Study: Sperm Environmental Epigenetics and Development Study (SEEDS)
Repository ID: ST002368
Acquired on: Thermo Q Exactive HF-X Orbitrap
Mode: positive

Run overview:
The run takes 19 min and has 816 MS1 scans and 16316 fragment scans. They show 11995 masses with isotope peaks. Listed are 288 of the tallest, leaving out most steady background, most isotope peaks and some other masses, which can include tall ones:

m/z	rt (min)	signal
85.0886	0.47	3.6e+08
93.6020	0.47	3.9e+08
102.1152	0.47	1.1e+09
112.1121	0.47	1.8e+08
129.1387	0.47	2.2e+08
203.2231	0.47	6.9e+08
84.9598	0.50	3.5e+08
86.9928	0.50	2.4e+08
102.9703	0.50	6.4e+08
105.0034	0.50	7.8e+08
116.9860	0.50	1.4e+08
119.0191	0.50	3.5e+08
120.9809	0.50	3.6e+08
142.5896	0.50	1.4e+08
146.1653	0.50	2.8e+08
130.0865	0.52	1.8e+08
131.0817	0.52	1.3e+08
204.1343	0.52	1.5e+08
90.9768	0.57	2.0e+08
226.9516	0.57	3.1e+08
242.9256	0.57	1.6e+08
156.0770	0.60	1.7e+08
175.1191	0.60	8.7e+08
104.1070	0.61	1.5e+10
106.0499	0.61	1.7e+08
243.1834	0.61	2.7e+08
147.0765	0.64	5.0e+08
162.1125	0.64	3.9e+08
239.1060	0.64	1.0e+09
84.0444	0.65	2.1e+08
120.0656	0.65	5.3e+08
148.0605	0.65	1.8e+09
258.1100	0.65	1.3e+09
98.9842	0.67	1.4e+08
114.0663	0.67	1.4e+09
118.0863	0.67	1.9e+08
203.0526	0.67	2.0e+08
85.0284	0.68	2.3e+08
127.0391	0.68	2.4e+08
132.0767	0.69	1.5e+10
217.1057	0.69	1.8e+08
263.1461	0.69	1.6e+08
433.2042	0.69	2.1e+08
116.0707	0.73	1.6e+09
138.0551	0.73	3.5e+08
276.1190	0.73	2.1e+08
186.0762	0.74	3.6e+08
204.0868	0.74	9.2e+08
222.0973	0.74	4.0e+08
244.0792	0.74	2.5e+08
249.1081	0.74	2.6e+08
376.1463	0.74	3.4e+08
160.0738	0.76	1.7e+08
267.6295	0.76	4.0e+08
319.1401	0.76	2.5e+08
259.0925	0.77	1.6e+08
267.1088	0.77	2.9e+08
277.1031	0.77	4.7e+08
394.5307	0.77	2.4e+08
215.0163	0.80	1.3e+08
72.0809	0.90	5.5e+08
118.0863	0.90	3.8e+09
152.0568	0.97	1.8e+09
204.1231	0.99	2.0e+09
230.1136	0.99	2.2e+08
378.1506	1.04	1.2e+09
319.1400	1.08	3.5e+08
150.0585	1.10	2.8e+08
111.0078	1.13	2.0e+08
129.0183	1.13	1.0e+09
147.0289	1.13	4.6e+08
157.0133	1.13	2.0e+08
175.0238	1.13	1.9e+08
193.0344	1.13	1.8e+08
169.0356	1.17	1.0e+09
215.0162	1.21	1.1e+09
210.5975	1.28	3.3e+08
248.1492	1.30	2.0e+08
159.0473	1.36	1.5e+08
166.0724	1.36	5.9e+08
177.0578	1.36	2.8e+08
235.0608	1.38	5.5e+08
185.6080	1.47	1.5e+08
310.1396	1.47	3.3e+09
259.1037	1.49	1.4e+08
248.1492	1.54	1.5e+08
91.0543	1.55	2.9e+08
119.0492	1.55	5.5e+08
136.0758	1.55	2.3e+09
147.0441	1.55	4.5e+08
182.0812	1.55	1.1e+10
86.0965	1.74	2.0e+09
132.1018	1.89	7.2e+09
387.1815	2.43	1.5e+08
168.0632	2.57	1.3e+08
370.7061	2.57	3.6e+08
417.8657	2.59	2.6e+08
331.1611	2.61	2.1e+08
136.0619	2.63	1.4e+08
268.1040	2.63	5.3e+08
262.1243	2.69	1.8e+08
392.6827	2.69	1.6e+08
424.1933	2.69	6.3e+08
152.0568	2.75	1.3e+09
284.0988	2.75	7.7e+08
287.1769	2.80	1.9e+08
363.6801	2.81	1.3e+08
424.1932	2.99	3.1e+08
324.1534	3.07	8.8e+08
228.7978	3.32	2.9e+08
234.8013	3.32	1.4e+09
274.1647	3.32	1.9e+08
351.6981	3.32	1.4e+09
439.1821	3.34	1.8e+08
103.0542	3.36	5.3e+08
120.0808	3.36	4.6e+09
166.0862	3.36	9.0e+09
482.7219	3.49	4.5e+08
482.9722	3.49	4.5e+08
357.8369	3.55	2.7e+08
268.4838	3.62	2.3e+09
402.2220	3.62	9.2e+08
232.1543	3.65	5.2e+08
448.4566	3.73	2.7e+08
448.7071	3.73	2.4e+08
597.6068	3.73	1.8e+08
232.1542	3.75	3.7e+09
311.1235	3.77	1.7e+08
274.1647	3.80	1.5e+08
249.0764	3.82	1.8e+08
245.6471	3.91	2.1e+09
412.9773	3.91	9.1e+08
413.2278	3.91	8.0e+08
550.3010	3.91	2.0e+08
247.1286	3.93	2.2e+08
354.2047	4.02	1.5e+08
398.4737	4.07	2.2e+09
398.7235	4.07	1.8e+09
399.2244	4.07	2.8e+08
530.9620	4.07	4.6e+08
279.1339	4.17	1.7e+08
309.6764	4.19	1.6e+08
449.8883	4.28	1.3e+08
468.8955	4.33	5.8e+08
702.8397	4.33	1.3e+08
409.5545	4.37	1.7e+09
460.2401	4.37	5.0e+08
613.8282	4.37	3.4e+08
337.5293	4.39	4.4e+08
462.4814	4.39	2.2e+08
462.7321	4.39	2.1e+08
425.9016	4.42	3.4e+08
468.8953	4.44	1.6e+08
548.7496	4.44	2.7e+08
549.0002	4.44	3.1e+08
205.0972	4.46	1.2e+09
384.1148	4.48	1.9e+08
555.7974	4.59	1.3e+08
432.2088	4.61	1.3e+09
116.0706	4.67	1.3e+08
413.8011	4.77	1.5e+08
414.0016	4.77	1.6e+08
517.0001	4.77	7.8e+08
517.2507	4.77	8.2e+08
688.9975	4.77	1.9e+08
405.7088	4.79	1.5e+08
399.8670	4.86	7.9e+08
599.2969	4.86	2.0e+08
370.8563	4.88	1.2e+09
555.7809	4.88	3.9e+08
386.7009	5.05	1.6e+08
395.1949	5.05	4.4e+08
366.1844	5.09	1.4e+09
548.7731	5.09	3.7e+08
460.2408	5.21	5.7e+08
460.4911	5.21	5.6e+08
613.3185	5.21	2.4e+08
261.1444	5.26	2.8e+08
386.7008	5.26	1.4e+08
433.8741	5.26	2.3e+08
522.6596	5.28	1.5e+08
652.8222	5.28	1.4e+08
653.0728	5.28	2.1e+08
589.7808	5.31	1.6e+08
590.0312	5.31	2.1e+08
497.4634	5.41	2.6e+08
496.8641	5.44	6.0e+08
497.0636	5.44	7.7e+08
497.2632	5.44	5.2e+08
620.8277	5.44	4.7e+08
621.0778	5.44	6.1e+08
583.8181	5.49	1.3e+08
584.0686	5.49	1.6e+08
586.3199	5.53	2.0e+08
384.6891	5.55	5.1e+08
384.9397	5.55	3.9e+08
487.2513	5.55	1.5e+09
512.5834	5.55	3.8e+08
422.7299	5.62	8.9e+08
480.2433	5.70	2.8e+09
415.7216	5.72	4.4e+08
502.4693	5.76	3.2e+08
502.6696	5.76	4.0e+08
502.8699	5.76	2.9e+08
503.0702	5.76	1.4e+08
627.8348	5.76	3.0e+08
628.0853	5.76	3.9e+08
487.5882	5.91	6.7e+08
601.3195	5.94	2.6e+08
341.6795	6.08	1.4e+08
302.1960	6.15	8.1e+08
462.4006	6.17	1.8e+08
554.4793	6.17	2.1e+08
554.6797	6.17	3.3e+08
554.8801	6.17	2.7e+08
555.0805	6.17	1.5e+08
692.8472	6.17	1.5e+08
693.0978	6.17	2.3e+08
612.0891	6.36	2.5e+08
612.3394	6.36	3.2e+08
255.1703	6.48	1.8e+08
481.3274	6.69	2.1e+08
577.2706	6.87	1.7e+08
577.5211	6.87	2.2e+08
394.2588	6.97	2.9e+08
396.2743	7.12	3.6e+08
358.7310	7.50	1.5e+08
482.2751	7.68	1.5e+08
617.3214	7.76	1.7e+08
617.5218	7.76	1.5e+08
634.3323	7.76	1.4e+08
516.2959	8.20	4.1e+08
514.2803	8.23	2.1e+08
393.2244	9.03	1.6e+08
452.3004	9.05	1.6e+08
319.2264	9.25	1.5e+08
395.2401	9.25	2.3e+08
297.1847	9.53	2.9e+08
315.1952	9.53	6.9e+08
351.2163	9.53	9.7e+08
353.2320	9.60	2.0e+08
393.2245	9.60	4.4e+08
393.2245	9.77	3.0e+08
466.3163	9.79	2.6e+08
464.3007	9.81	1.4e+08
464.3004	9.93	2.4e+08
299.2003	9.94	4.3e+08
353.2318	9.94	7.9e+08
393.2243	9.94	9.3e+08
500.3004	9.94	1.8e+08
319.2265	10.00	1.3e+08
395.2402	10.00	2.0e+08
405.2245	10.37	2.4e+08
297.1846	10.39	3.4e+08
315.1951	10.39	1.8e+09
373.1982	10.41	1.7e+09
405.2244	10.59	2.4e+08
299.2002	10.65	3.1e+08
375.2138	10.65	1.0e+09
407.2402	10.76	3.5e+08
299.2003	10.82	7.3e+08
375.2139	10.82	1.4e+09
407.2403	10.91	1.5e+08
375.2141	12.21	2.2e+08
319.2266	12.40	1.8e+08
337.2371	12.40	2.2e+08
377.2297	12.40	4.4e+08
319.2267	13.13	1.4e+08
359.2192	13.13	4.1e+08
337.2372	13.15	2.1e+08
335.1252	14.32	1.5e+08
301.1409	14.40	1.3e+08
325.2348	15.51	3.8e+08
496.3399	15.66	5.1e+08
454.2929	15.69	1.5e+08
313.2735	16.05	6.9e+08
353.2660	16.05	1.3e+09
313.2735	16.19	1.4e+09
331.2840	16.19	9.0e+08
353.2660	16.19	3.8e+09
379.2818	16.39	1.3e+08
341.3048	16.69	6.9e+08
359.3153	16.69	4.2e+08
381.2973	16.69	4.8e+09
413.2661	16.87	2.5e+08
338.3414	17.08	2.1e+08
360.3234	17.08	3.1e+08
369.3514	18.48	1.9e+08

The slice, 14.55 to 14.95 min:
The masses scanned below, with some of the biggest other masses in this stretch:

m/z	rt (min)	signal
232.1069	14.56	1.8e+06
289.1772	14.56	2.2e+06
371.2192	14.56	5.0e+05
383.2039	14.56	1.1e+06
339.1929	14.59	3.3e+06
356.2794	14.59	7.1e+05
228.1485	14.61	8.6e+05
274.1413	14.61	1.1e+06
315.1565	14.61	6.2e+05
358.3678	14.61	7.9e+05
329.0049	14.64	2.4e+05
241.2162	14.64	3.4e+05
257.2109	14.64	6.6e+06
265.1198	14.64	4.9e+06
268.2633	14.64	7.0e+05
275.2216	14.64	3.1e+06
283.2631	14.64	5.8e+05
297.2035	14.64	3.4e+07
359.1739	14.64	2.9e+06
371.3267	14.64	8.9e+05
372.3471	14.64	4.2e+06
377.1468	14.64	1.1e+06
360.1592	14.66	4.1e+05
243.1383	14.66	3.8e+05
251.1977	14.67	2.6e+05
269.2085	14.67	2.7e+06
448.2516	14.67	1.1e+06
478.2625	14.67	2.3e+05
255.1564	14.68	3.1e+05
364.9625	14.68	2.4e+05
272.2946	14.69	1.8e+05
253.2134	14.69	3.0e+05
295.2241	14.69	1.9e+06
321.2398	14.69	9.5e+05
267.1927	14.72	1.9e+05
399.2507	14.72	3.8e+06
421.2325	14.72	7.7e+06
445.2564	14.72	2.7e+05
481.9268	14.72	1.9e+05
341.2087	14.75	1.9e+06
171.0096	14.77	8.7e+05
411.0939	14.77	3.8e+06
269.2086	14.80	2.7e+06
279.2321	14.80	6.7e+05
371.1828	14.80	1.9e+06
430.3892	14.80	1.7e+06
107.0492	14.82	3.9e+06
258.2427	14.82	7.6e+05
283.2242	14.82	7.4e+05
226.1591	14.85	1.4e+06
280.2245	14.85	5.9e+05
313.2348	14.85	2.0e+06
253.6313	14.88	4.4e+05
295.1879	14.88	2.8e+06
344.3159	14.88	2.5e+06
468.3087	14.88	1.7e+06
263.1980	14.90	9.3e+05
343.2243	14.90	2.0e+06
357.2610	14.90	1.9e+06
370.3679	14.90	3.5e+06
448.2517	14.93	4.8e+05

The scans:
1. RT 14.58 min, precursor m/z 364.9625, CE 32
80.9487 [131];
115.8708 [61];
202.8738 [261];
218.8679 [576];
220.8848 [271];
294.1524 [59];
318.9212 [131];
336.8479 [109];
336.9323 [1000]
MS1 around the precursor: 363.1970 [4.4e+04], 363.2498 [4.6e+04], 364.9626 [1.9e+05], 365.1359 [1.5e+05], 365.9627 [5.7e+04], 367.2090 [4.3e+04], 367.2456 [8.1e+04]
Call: Likely inorganic or metal-containing ion. (p = 0.80)

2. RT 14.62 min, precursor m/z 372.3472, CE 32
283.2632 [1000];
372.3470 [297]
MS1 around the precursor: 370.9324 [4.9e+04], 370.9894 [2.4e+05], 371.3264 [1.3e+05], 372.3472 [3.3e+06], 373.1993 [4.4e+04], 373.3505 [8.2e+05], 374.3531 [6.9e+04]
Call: Likely 2-hexadecanoyloxyethyl-(2-hydroxyethyl)-dimethylazanium, CCCCCCCCCCCCCCCC(=O)OCC[N+](C)(C)CCO or a close isomer (C22H46NO3, [M]+). (p = 0.72). Class: Organonitrogen compounds.
Peak formulas, by exact mass: 372.3470 C22H46NO3+ (precursor); 283.2632 C18H35O2+ (C4H11NO lost)

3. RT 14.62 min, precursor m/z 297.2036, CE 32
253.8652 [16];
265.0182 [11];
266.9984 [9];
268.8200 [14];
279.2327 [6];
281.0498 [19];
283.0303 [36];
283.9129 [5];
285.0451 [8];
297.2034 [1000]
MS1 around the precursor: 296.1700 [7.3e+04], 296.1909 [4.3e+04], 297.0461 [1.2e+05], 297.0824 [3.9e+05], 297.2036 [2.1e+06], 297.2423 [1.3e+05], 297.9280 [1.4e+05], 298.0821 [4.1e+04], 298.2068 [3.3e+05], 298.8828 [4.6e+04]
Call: Likely siloxane background ion. A better scan would help confirm this. (p = 0.93)

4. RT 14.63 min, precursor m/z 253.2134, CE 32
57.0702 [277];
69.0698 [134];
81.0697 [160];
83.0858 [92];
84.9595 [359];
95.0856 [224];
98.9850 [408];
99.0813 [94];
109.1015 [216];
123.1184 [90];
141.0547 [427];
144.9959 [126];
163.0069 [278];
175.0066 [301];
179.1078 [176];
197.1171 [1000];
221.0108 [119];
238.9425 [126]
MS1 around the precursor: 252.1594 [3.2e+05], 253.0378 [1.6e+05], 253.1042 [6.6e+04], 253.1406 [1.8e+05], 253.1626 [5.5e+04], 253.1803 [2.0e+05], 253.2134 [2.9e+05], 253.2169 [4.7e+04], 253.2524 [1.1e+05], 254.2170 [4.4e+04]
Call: Low-mass fragments fit 57.0702 C4H9+. No formula scored well. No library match. The spectrum may be mixed.

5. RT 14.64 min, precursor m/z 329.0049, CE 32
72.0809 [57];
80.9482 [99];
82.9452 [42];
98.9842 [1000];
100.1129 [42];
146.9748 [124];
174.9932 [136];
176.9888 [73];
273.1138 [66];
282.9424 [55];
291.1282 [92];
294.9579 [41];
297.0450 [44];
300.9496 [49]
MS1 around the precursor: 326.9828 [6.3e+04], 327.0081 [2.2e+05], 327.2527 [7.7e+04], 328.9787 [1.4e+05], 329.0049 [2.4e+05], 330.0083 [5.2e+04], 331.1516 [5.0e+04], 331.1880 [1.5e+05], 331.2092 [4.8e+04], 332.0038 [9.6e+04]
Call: Likely inorganic or metal-containing ion. (p = 0.80)

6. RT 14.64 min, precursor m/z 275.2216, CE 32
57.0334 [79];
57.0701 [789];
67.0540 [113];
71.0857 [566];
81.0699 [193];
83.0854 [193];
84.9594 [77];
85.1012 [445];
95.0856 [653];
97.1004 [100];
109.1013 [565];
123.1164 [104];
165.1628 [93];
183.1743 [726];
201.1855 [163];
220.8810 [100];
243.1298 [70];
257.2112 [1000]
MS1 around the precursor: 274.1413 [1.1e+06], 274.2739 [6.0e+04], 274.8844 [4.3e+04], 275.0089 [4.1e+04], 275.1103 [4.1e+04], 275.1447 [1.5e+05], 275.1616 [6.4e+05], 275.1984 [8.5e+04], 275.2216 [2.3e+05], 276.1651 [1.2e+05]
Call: Lipid MG 12:0 (C15H30O4, [M+H]+); chains and positions are not fixed. (p = 0.93).
Peak formulas, by exact mass: 257.2112 C15H29O3+ (H2O lost); 201.1855 C12H25O2+ (C3H6O2 lost); 183.1743 C12H23O+ (C3H8O3 lost); 123.1164 C9H15+; 109.1013 C8H13+; 97.1004 C7H13+; 95.0856 C7H11+; 85.1012 C6H13+; 83.0854 C6H11+; 81.0699 C6H9+; 71.0857 C5H11+; 67.0540 C5H7+; 57.0701 C4H9+; 57.0334 C3H5O+

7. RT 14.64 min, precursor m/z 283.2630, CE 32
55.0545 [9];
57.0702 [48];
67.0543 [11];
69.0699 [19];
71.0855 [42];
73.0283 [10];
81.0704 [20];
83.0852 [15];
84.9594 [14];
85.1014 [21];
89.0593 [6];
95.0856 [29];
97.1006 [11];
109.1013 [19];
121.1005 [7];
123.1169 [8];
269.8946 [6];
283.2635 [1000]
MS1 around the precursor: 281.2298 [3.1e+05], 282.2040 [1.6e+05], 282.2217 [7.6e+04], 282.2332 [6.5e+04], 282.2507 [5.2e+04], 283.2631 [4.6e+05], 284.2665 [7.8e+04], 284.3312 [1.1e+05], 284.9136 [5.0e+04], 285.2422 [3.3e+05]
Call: Elutes with scan 2, which has this ion among its fragments, so it may be a piece formed before the scan. From this scan alone: Composition C18H35O2+; not identified further. May be an in-source fragment. (p = 1.00).
Peak formulas, by exact mass: 283.2635 C18H35O2+ (precursor); 123.1169 C9H15+; 121.1005 C9H13+; 109.1013 C8H13+; 97.1006 C7H13+; 95.0856 C7H11+; 85.1014 C6H13+; 83.0852 C6H11+; 81.0704 C6H9+; 73.0283 C3H5O2+; 71.0855 C5H11+; 69.0699 C5H9+; 67.0543 C5H7+; 57.0702 C4H9+; 55.0545 C4H7+

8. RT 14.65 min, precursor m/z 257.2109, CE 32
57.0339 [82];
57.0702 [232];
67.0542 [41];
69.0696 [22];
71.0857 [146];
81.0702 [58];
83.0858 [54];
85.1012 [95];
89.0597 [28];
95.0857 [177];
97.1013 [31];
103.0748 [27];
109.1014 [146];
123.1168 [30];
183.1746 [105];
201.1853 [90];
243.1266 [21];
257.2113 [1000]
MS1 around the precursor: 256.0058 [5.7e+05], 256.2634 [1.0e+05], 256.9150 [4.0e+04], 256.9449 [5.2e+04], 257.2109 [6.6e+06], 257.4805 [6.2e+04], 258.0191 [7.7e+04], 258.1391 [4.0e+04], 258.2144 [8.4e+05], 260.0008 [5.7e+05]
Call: Comes out with scan 6, and the two masses fit one molecule, C15H30O4, as [M+H]+ there and [M+H-H2O]+ here. So this ion is probably C15H29O3+.
Peak formulas, by exact mass: 257.2113 C15H29O3+ (precursor); 201.1853 C12H25O2+ (C3H4O lost); 183.1746 C12H23O+ (C3H6O2 lost); 123.1168 C9H15+; 109.1014 C8H13+; 103.0748 C5H11O2+; 97.1013 C7H13+; 95.0857 C7H11+; 85.1012 C6H13+; 83.0858 C6H11+; 81.0702 C6H9+; 71.0857 C5H11+; 69.0696 C5H9+; 67.0542 C5H7+; 57.0702 C4H9+; 57.0339 C3H5O+

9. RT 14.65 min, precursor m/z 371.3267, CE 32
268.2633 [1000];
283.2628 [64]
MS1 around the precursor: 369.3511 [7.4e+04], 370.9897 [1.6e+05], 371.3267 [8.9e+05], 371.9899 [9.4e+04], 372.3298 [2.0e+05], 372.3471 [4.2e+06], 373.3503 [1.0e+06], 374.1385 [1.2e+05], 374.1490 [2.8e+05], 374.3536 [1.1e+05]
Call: Composition C21H43N2O3+; not identified further. (p = 1.00).
Peak formulas, by exact mass: 283.2628 C18H35O2+ (C3H8N2O lost); 268.2633 C17H34NO+

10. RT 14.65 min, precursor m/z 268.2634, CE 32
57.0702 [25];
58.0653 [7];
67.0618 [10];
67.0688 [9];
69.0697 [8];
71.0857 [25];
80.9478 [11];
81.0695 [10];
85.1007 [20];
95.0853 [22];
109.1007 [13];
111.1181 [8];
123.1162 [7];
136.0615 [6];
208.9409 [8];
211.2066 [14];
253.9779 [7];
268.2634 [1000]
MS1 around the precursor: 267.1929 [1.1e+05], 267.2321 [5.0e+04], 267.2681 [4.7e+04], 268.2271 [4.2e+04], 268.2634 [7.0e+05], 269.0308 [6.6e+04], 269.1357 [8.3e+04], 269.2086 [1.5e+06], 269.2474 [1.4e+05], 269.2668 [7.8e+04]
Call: Elutes with scan 9, which has this ion among its fragments, so it may be a piece broken off in the ion source. Without that clue: Composition C17H34NO+; not identified further. (p = 1.00).
Peak formulas, by exact mass: 268.2634 C17H34NO+ (precursor); 211.2066 C14H27O+ (C3H7N lost); 123.1162 C9H15+; 109.1007 C8H13+; 95.0853 C7H11+; 85.1007 C6H13+; 81.0695 C6H9+; 71.0857 C5H11+; 69.0697 C5H9+; 58.0653 C3H8N+; 57.0702 C4H9+

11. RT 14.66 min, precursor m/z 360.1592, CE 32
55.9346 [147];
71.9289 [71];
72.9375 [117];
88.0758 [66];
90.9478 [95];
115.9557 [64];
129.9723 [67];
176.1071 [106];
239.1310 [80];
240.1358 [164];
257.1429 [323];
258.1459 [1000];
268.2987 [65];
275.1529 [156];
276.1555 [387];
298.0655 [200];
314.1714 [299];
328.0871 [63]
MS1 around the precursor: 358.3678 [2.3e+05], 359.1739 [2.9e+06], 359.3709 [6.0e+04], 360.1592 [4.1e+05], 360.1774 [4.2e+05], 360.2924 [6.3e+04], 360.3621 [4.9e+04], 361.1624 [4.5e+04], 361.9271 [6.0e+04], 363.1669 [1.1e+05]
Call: Low-mass fragments fit 88.0758 C4H10NO+. No formula scored well. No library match. The spectrum may be mixed.

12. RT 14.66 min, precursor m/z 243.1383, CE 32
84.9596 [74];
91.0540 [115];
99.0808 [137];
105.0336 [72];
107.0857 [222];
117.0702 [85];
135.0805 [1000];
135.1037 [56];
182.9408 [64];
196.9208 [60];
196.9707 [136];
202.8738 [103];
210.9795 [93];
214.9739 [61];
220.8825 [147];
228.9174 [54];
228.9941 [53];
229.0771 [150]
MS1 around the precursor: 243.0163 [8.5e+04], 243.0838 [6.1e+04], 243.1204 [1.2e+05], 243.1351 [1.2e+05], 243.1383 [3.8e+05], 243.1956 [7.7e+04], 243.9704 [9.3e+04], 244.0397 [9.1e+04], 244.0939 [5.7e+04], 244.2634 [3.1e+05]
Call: Low-mass fragments fit 135.0805 C9H11O+, 117.0702 C9H9+, 107.0857 C8H11+, 99.0808 C6H11O+, 91.0540 C7H7+. Candidate ion formulas, none certain: C16H19O2+, score 0.49. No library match. The spectrum may be mixed.

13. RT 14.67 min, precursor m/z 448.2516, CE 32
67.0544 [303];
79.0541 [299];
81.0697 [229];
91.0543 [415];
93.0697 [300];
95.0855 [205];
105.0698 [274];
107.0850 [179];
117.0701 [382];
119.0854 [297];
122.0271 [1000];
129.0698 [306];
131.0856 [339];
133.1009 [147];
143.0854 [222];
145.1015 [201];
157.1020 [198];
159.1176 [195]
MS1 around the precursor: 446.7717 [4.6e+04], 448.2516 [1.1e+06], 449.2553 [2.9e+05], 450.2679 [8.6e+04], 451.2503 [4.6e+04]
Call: Best ion formula, uncertain: C25H38NO4S+. (p = 0.53).
Peak formulas, by exact mass: 159.1176 C12H15+; 157.1020 C12H13+; 145.1015 C11H13+; 143.0854 C11H11+; 133.1009 C10H13+; 131.0856 C10H11+; 129.0698 C10H9+; 122.0271 C3H8NO2S+; 119.0854 C9H11+; 117.0701 C9H9+; 107.0850 C8H11+; 105.0698 C8H9+; 95.0855 C7H11+; 93.0697 C7H9+; 91.0543 C7H7+; 81.0697 C6H9+; 79.0541 C6H7+; 67.0544 C5H7+

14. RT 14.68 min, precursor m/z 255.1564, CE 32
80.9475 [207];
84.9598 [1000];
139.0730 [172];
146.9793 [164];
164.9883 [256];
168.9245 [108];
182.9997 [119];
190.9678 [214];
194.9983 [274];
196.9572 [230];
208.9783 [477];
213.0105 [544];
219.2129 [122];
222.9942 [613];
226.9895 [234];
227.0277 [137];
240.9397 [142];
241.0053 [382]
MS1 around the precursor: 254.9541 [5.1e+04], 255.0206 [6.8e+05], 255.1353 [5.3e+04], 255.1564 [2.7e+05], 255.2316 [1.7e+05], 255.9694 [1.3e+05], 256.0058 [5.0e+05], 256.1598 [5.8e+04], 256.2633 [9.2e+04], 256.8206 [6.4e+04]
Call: No formula scored well. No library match. The spectrum may be mixed.

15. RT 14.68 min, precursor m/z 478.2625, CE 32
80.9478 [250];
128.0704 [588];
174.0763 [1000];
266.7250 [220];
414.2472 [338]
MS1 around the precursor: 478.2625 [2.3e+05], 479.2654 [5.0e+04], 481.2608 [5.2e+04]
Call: Losses from the precursor: CH2O2 + H2O to 414.2472. Candidate ion formulas, none certain: C26H40NO5S+, score 0.68. If C26H40NO5S+: peaks explained: 414.2472 C25H36NO2S+, 174.0763 C7H12NO4+, 128.0704 C6H10NO2+. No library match.

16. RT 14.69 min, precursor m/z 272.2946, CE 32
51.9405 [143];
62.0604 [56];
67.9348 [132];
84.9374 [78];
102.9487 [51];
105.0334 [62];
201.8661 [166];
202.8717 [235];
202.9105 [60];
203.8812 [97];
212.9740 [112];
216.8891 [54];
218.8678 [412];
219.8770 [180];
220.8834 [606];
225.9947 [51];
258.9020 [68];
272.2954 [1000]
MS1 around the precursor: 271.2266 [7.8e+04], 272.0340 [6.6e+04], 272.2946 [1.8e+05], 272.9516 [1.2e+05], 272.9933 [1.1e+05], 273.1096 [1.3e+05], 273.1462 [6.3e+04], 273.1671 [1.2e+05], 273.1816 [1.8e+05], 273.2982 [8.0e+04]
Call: Likely inorganic or metal-containing ion. (p = 0.80) The spectrum may be mixed.

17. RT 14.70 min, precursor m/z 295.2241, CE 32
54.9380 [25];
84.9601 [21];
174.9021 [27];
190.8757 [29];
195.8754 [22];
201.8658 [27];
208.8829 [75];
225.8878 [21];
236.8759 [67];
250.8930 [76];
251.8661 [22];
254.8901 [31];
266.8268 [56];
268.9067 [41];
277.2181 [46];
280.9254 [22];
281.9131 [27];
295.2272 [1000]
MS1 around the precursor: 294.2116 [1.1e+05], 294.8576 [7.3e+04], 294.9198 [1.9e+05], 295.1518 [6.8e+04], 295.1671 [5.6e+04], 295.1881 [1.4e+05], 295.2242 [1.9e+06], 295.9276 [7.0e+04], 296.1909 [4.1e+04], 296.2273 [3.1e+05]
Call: No formula scored well. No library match.

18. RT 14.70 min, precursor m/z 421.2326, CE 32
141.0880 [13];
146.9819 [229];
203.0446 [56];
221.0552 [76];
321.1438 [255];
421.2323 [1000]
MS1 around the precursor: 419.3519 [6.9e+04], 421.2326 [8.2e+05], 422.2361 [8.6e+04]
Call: C18H39NaO7P+; most likely C18H39O7P as [M+Na]+. No structure assigned. (p = 1.00). Class: Organic phosphoric acids and derivatives.
Peak formulas, by exact mass: 421.2323 C18H39NaO7P+ (precursor); 321.1438 C12H27NaO6P+; 221.0552 C6H15NaO5P+; 203.0446 C6H13NaO4P+; 146.9819 C2H5NaO4P+; 141.0880 C6H14NaO2+
Chance of each structure for C18H39O7P [M+Na]+: Tri(butoxyethyl)phosphate, CCCCOCCOP(=O)(OCCOCCCC)OCCOCCCC 0.17; none of these 0.83

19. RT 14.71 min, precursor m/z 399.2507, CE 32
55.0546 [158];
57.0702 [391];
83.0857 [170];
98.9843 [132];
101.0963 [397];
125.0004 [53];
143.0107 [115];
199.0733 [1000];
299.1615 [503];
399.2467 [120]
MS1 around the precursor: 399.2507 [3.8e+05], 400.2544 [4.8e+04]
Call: Elutes with scan 18, and together they fit one molecule, C18H39O7P, as [M+Na]+ there and [M+H]+ here. Tri(butoxyethyl)phosphate, CCCCOCCOP(=O)(OCCOCCCC)OCCOCCCC; C18H39O7P, [M+H]+. No standard was run. (p = 0.97). Class: Organic phosphoric acids and derivatives.
Peak formulas, by exact mass: 399.2467 C18H40O7P+ (precursor); 299.1615 C12H28O6P+ (piece *OP(=O)(OCCOCCCC)OCCOCCCC); 199.0733 C6H16O5P+; 143.0107 C2H8O5P+; 125.0004 C2H6O4P+; 101.0963 C6H13O+ (piece *CCOCCCC); 98.9843 H4O4P+; 83.0857 C6H11+; 57.0702 C4H9+ (piece *CCCC); 55.0546 C4H7+
Chance of each structure for C18H39O7P [M+H]+: Tri(butoxyethyl)phosphate, CCCCOCCOP(=O)(OCCOCCCC)OCCOCCCC 0.97; none of these 0.03

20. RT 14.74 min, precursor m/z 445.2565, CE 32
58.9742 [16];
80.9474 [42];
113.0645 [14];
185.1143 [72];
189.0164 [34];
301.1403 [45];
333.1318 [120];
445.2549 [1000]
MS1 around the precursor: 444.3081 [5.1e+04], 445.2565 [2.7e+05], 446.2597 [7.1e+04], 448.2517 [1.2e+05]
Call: C24H38NaO6+; most likely C24H38O6 as [M+Na]+. No structure assigned. (p = 0.97).
Peak formulas, by exact mass: 445.2549 C24H38NaO6+ (precursor); 333.1318 C16H22NaO6+; 301.1403 C16H22NaO4+; 189.0164 C8H6NaO4+; 185.1143 C8H18NaO3+

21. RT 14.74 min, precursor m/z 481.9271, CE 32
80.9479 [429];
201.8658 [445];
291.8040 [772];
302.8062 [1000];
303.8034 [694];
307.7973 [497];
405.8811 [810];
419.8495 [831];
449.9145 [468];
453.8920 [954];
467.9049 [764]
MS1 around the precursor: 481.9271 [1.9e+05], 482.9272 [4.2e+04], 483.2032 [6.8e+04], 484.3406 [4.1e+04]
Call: Likely inorganic or metal-containing ion. (p = 0.80)

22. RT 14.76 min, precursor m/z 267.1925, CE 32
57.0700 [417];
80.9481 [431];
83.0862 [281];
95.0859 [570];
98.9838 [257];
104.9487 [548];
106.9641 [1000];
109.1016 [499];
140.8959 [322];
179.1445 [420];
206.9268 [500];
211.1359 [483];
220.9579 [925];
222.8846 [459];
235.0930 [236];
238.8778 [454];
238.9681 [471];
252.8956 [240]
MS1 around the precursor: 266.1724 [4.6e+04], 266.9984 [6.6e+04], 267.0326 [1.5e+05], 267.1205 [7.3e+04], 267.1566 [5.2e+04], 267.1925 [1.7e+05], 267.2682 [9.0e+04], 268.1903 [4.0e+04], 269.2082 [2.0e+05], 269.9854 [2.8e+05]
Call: Likely inorganic or metal-containing ion. A better scan would help confirm this. (p = 0.78) The spectrum may be mixed.

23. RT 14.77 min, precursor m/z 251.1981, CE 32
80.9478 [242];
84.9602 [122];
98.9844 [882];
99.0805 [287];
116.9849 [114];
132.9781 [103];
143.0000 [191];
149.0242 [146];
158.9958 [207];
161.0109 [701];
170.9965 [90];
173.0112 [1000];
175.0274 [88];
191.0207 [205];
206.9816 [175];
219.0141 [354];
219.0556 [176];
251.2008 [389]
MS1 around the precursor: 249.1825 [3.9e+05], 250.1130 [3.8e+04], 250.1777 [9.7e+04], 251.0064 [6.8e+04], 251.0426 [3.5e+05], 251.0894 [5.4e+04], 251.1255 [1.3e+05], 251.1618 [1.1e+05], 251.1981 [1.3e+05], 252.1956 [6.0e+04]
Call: Low-mass fragments fit 99.0805 C6H11O+. No formula scored well. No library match. The spectrum may be mixed.

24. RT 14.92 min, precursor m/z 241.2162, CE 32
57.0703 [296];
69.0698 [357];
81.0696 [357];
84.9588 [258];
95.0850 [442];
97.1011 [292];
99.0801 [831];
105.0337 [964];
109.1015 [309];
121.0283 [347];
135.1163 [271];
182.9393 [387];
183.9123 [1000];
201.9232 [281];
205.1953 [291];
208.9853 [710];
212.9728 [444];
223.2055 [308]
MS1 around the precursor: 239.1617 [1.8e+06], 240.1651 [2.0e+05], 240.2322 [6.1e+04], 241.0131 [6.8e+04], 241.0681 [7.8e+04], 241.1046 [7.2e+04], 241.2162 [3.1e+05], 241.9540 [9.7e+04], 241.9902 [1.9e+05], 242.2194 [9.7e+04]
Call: Losses from the precursor: H2O to 223.2055. Low-mass fragments fit 109.1015 C8H13+, 97.1011 C7H13+, 95.0850 C7H11+, 81.0696 C6H9+, 69.0698 C5H9+, 57.0703 C4H9+. No formula scored well. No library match. The spectrum may be mixed.

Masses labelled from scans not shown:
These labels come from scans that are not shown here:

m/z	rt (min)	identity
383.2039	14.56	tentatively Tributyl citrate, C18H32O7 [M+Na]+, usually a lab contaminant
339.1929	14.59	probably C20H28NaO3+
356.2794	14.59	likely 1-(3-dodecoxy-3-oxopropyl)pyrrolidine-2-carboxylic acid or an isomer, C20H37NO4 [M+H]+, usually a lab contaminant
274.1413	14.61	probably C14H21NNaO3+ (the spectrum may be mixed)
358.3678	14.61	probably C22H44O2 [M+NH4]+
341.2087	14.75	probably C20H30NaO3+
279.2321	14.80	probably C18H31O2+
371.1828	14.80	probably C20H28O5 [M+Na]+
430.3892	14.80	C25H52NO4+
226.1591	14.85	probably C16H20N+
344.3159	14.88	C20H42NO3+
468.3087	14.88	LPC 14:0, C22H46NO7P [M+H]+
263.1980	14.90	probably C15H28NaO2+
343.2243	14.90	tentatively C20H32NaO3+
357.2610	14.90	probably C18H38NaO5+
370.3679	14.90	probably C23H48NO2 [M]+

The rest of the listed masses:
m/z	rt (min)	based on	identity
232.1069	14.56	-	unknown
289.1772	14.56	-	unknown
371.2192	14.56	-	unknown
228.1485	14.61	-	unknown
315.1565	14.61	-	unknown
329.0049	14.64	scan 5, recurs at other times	probably an inorganic or metal-containing ion (perhaps background, or a peak's tail)
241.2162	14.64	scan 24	unknown
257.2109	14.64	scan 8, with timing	probably [M+H-H2O]+ of the molecule that gives 275.2216 (MG 12:0)
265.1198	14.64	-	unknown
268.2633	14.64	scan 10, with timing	C17H34NO+, probably an in-source fragment of the molecule that gives 371.3267 (C21H43N2O3+)
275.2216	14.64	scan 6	MG 12:0, C15H30O4 [M+H]+
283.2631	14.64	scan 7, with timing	C18H35O2+, probably an in-source fragment of the molecule that gives 372.3471 (C22H46NO3)
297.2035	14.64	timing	probably [M+Na]+ of the molecule that gives 275.2216 (MG 12:0)
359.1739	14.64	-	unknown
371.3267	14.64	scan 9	C21H43N2O3+
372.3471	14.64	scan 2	likely 2-hexadecanoyloxyethyl-(2-hydroxyethyl)-dimethylazanium or an isomer, C22H46NO3 [M]+
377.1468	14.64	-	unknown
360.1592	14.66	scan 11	unknown
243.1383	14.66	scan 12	unknown
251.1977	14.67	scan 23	unknown
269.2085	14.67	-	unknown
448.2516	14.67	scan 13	tentatively C25H38NO4S+
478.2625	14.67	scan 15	unknown
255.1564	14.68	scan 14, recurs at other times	unknown (perhaps background, or a peak's tail)
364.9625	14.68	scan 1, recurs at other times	probably an inorganic or metal-containing ion (perhaps background, or a peak's tail)
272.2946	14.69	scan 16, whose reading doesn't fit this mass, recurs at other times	unknown (perhaps background, or a peak's tail)
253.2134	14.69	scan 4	unknown
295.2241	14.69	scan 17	unknown
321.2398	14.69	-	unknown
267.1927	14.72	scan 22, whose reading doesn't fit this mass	unknown
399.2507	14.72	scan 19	Tri(butoxyethyl)phosphate, C18H39O7P [M+H]+, usually a lab contaminant
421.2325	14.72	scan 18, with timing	probably [M+Na]+ of the molecule that gives 399.2507 (Tri(butoxyethyl)phosphate), usually a lab contaminant
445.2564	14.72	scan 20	probably C24H38O6 [M+Na]+
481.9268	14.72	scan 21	probably an inorganic or metal-containing ion
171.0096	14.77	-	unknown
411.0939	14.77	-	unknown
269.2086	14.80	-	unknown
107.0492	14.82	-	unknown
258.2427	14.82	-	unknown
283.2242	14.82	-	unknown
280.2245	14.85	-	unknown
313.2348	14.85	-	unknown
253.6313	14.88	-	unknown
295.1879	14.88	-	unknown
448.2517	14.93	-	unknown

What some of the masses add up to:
- At 14.64 min, 2 masses probably come from one molecule, likely 2-hexadecanoyloxyethyl-(2-hydroxyethyl)-dimethylazanium or an isomer (C22H46NO3): 372.3471 [M]+ and 283.2631 fragment.
- At 14.64 min, 3 masses probably come from one molecule, MG 12:0 (C15H30O4): 275.2216 [M+H]+, 297.2035 [M+Na]+ and 257.2109 [M+H-H2O]+.
- At 14.72 min, 2 masses probably come from one molecule, Tri(butoxyethyl)phosphate (C18H39O7P), usually a lab contaminant: 399.2507 [M+H]+ and 421.2325 [M+Na]+.